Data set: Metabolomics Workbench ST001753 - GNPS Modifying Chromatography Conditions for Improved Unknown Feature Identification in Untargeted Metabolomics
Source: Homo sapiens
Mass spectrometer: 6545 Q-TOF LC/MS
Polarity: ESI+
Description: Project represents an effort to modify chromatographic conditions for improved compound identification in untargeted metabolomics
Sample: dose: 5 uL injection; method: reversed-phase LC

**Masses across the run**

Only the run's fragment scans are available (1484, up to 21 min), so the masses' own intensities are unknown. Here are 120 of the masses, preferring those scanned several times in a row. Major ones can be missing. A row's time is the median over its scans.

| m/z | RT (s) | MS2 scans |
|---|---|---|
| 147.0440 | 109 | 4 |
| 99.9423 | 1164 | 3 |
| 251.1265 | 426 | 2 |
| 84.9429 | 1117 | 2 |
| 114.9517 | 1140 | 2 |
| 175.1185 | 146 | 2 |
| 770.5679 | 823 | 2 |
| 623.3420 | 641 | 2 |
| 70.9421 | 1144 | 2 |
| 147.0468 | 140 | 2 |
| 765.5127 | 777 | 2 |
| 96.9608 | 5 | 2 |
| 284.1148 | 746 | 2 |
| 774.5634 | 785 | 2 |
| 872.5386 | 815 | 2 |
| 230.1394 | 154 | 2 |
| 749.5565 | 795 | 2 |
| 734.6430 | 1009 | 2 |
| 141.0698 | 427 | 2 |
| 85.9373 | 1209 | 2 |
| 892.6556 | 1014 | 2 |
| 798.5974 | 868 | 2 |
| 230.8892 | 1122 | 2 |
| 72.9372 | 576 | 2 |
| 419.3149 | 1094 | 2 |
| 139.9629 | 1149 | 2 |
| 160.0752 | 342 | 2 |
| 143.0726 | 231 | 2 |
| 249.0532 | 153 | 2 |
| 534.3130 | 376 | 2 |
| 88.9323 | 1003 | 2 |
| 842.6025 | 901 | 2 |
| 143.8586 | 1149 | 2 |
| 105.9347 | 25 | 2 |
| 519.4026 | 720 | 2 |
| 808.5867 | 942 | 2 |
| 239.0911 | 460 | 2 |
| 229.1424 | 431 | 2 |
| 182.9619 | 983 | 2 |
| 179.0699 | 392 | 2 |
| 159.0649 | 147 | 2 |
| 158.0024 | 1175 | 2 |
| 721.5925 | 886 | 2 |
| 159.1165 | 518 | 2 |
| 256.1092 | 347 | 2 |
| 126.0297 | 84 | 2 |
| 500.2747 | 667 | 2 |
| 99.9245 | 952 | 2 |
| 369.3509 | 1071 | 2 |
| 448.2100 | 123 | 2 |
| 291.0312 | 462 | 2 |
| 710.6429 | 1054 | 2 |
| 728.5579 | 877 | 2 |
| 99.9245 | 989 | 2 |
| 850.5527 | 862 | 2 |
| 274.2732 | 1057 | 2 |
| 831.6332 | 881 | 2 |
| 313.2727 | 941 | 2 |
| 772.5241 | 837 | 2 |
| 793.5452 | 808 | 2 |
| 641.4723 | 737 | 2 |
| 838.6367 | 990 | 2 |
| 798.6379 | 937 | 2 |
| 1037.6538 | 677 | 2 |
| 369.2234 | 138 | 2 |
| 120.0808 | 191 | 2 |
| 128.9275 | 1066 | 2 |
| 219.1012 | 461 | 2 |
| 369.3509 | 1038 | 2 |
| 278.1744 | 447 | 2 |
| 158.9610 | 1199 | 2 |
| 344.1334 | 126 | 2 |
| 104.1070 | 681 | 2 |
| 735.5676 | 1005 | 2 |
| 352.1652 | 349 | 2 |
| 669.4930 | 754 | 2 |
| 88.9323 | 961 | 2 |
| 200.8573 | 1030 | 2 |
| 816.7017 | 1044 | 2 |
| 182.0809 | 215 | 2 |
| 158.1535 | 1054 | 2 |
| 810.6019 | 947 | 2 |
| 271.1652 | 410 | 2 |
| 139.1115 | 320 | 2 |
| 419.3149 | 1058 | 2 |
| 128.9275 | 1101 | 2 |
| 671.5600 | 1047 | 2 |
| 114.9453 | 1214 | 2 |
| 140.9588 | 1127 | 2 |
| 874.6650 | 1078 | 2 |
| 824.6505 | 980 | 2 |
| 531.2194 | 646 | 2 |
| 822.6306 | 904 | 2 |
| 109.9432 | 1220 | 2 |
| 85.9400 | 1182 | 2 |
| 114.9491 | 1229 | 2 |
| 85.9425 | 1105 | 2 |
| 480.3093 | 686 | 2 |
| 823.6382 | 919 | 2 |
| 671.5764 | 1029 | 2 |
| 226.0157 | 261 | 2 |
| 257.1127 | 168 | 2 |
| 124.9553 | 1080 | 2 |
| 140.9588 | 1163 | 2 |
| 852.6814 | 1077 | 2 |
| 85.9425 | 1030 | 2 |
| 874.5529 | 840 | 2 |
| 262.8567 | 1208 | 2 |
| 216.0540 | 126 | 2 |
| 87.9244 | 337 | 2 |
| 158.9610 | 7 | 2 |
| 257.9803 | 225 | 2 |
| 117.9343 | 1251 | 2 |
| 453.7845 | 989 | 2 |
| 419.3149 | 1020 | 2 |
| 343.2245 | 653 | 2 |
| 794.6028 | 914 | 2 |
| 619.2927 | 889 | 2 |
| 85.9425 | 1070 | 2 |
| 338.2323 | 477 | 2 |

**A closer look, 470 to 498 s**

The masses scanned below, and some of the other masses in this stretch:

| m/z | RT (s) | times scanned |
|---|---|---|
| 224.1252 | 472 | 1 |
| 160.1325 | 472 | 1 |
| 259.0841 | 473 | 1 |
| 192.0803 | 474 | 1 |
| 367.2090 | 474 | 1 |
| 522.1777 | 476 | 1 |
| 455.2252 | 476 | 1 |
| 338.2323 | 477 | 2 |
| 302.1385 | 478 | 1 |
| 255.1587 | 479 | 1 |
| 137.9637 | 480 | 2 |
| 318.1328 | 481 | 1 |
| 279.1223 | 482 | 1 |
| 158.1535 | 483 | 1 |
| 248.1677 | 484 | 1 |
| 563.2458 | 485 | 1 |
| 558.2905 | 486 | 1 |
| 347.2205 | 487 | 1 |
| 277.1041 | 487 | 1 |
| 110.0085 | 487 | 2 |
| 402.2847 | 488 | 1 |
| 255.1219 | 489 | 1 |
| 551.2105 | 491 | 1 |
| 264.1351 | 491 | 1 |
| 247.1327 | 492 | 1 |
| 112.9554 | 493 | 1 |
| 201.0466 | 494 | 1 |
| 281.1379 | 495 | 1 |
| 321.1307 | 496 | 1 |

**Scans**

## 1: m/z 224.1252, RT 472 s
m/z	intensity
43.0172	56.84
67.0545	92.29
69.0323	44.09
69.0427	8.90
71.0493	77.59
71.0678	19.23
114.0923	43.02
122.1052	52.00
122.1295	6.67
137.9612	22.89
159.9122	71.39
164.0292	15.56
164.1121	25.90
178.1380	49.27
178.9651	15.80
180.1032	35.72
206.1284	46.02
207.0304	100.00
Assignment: Low-mass fragments fit 71.0493 C4H7O+, 67.0545 C5H7+, 43.0172 C2H3O+. No formula scored well. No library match.

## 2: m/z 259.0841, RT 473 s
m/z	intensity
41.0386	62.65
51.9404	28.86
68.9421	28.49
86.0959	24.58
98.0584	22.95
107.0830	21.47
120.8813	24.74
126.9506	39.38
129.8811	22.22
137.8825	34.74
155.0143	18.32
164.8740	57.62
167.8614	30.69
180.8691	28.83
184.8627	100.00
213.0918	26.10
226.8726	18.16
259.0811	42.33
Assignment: Low-mass fragments fit 86.0959 C5H12N+, 41.0386 C3H5+. Often a marker: 86.0959 (leucine or isoleucine immonium); isomers are possible. No formula scored well. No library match.

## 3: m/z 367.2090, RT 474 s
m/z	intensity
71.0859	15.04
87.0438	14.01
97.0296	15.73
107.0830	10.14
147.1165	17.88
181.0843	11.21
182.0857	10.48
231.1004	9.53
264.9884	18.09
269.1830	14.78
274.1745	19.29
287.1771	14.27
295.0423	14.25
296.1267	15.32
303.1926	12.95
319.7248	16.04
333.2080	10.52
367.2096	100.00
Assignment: Mass differences fit CH2O2 + H2O to 303.1926. Low-mass fragments fit 147.1165 C11H15+, 87.0438 C4H7O2+, 71.0859 C5H11+. No formula scored well. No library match.

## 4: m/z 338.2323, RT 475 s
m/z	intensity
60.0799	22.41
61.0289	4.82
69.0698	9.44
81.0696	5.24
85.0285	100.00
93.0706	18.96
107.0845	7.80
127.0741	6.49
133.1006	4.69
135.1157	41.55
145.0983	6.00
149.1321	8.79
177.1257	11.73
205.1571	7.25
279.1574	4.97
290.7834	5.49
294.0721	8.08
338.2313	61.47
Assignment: Fragments are those of a acylcarnitine. Mass fits CAR 12:3, C19H31NO4, as [M+H]+. Double-bond position and branching are not determined.

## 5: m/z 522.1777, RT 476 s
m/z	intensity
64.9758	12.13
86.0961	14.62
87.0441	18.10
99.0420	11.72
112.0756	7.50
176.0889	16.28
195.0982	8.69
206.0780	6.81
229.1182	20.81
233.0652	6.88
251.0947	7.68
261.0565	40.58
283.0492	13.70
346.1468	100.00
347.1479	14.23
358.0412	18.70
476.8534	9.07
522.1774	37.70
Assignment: Mass differences fit C6H8O6 to 346.1468. Low-mass fragments fit 112.0756 C6H10NO+, 87.0441 C4H7O2+, 86.0961 C5H12N+. No formula scored well. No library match.

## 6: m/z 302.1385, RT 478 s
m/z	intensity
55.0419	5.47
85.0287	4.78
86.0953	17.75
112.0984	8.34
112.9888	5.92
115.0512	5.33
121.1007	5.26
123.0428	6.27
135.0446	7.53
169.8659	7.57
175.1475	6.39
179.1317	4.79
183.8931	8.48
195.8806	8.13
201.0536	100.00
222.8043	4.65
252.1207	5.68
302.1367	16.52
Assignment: Likely formula C17H19NO4 ([M+H]+, ion C17H20NO4+).

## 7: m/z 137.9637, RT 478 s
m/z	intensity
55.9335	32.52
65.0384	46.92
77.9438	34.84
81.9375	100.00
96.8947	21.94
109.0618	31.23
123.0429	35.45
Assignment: Reads as inorganic or metal-containing ion.

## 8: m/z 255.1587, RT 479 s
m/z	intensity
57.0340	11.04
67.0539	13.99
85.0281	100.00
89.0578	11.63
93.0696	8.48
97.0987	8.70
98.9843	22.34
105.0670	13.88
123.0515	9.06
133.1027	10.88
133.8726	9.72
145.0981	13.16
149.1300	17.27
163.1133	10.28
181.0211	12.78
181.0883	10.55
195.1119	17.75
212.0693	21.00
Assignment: Ion formula probably C14H23O4+. Much of the strong signal is not assigned to this ion.

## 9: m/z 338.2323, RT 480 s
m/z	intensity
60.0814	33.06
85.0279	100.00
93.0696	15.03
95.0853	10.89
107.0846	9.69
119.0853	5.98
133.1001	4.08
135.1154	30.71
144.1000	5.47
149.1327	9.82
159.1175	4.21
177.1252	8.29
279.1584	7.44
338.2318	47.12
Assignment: acylcarnitine; CAR 12:3; C19H31NO4; [M+H]+.

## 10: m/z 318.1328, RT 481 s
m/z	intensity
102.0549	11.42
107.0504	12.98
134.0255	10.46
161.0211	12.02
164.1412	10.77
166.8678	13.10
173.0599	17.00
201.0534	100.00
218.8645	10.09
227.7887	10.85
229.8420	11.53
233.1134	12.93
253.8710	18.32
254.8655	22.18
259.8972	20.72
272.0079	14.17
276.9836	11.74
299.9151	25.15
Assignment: Ion formula probably C17H20NO5+. Much of the strong signal is not assigned to this ion.

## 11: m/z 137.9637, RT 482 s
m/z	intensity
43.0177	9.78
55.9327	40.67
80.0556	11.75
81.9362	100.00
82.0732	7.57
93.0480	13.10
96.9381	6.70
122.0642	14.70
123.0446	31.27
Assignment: Reads as inorganic or metal-containing ion.

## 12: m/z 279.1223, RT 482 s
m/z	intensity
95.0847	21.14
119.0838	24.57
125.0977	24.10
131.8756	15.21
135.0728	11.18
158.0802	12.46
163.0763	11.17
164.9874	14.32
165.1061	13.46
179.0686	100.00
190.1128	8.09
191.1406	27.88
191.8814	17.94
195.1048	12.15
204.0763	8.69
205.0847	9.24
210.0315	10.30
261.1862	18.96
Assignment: Ion formula probably C15H19O5+. Much of the strong signal is not assigned to this ion.

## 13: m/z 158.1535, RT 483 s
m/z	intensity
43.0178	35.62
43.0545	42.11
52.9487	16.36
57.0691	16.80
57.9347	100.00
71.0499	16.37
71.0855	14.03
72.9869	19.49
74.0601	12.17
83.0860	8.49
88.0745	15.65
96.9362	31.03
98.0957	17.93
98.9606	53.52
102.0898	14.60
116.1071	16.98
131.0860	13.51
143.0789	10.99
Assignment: Mass differences fit C3H6 to 116.1071, C4H8 to 102.0898. Ion formula probably C9H20NO+. Much of the strong signal is not assigned to this ion.

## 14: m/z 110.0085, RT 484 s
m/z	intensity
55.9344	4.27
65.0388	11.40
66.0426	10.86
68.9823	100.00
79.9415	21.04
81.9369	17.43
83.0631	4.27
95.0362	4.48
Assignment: Reads as inorganic or metal-containing ion.

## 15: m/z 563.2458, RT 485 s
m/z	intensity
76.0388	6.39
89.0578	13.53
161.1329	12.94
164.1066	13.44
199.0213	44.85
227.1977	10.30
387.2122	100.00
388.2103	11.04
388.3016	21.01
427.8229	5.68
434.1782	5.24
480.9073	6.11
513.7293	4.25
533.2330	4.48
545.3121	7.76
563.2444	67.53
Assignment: Mass differences fit C6H8O6 to 387.2122. Ion formula probably C27H40NaO11+.

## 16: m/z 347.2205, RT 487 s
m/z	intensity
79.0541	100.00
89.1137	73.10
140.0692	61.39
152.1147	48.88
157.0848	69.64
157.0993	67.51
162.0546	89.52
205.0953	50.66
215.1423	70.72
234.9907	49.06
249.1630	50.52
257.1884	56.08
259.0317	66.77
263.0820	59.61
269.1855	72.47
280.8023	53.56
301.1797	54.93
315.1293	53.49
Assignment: Ion formula probably C21H31O4+. Much of the strong signal is not assigned to this ion.

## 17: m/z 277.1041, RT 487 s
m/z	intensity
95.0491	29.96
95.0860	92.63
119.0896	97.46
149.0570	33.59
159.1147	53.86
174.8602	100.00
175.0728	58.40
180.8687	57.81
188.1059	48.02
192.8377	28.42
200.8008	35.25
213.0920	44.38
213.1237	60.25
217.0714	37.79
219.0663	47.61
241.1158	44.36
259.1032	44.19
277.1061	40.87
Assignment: Ion formula probably C13H18NaO5+. Much of the strong signal is not assigned to this ion.

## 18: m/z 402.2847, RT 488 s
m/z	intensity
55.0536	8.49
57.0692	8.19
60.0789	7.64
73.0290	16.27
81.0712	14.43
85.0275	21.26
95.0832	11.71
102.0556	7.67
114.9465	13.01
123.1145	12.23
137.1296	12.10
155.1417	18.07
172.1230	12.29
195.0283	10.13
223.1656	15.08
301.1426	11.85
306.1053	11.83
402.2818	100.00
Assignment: Ion formula probably C21H40NO6+.

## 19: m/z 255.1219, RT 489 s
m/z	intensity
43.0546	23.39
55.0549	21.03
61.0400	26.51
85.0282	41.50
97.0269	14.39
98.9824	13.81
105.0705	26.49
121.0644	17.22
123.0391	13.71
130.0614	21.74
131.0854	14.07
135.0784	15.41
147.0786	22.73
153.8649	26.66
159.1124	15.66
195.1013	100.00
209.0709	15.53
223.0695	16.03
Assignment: Mass differences fit C2H4O2 to 195.1013. Ion formula probably C13H19O5+.

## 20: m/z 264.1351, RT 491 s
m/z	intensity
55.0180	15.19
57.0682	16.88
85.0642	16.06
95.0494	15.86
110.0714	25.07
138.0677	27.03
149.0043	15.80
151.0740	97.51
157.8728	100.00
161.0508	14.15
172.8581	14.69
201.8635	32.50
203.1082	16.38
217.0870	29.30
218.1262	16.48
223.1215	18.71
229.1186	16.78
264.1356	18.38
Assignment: Low-mass fragments fit 95.0494 C6H7O+, 55.0180 C3H3O+. No formula scored well. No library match.

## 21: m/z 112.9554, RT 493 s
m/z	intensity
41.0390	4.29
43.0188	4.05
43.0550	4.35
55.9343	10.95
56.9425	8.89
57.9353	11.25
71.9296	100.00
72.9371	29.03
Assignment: Reads as inorganic or metal-containing ion.

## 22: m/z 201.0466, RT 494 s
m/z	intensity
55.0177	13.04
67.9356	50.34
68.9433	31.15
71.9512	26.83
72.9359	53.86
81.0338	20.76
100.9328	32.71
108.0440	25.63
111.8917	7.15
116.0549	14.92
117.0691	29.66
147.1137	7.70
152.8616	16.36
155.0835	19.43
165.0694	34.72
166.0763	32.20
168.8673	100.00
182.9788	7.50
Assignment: Mass differences fit HCl to 165.0694. Ion formula probably C13H10Cl+. This spectrum alone may not be enough to confirm it. Much of the strong signal is not assigned to this ion.

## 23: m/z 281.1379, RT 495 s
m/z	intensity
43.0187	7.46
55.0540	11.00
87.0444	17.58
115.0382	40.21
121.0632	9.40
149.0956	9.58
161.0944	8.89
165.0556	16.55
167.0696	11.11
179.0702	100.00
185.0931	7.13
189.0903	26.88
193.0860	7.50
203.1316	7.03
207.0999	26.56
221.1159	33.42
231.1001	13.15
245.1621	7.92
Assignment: The ion is C15H21O5+.

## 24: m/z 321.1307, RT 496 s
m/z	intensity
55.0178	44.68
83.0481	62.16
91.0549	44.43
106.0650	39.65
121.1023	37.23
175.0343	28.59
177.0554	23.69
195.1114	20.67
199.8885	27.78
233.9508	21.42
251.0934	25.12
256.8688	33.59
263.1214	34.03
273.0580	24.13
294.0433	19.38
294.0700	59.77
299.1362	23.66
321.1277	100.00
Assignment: Low-mass fragments fit 106.0650 C7H8N+, 55.0178 C3H3O+. No formula scored well. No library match.

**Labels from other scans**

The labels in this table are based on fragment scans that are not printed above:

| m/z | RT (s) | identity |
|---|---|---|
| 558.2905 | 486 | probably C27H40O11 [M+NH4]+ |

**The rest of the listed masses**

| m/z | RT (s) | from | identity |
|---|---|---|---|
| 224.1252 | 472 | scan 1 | no label |
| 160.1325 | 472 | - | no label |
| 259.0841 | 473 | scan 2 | no label |
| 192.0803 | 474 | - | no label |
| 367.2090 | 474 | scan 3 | no label |
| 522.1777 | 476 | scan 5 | no label |
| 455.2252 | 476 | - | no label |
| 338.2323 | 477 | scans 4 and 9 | CAR 12:3, C19H31NO4 [M+H]+ |
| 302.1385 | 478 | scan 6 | probably C17H19NO4 [M+H]+ |
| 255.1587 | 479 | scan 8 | tentatively C14H23O4+ (the spectrum may be mixed) |
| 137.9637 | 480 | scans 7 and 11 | probably an inorganic or metal-containing ion |
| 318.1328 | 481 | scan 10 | tentatively C17H20NO5+ (the spectrum may be mixed) |
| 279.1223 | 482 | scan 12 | tentatively C15H19O5+ (the spectrum may be mixed) |
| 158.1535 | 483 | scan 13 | tentatively C9H20NO+ (the spectrum may be mixed) |
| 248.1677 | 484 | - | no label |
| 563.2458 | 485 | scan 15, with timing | probably [M+Na]+ of the molecule that gives 558.2905 (C27H40O11) |
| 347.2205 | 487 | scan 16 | tentatively C21H31O4+ (the spectrum may be mixed) |
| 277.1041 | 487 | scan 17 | tentatively C13H18NaO5+ (the spectrum may be mixed) |
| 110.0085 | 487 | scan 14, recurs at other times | probably an inorganic or metal-containing ion (perhaps background, or a peak's tail) |
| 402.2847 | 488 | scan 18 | tentatively C21H40NO6+ |
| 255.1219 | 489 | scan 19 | tentatively C13H19O5+ |
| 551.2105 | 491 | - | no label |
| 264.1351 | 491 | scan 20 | no label |
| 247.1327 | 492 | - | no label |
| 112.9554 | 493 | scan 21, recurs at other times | probably an inorganic or metal-containing ion (perhaps background, or a peak's tail) |
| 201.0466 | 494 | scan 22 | tentatively C13H10Cl+ (the spectrum may be mixed) |
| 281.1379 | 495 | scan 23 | C15H21O5+ |
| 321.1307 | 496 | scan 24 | no label |

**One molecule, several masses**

- At 486 s, 2 masses probably come from one molecule, C27H40O11: 558.2905 [M+NH4]+ and 563.2458 [M+Na]+.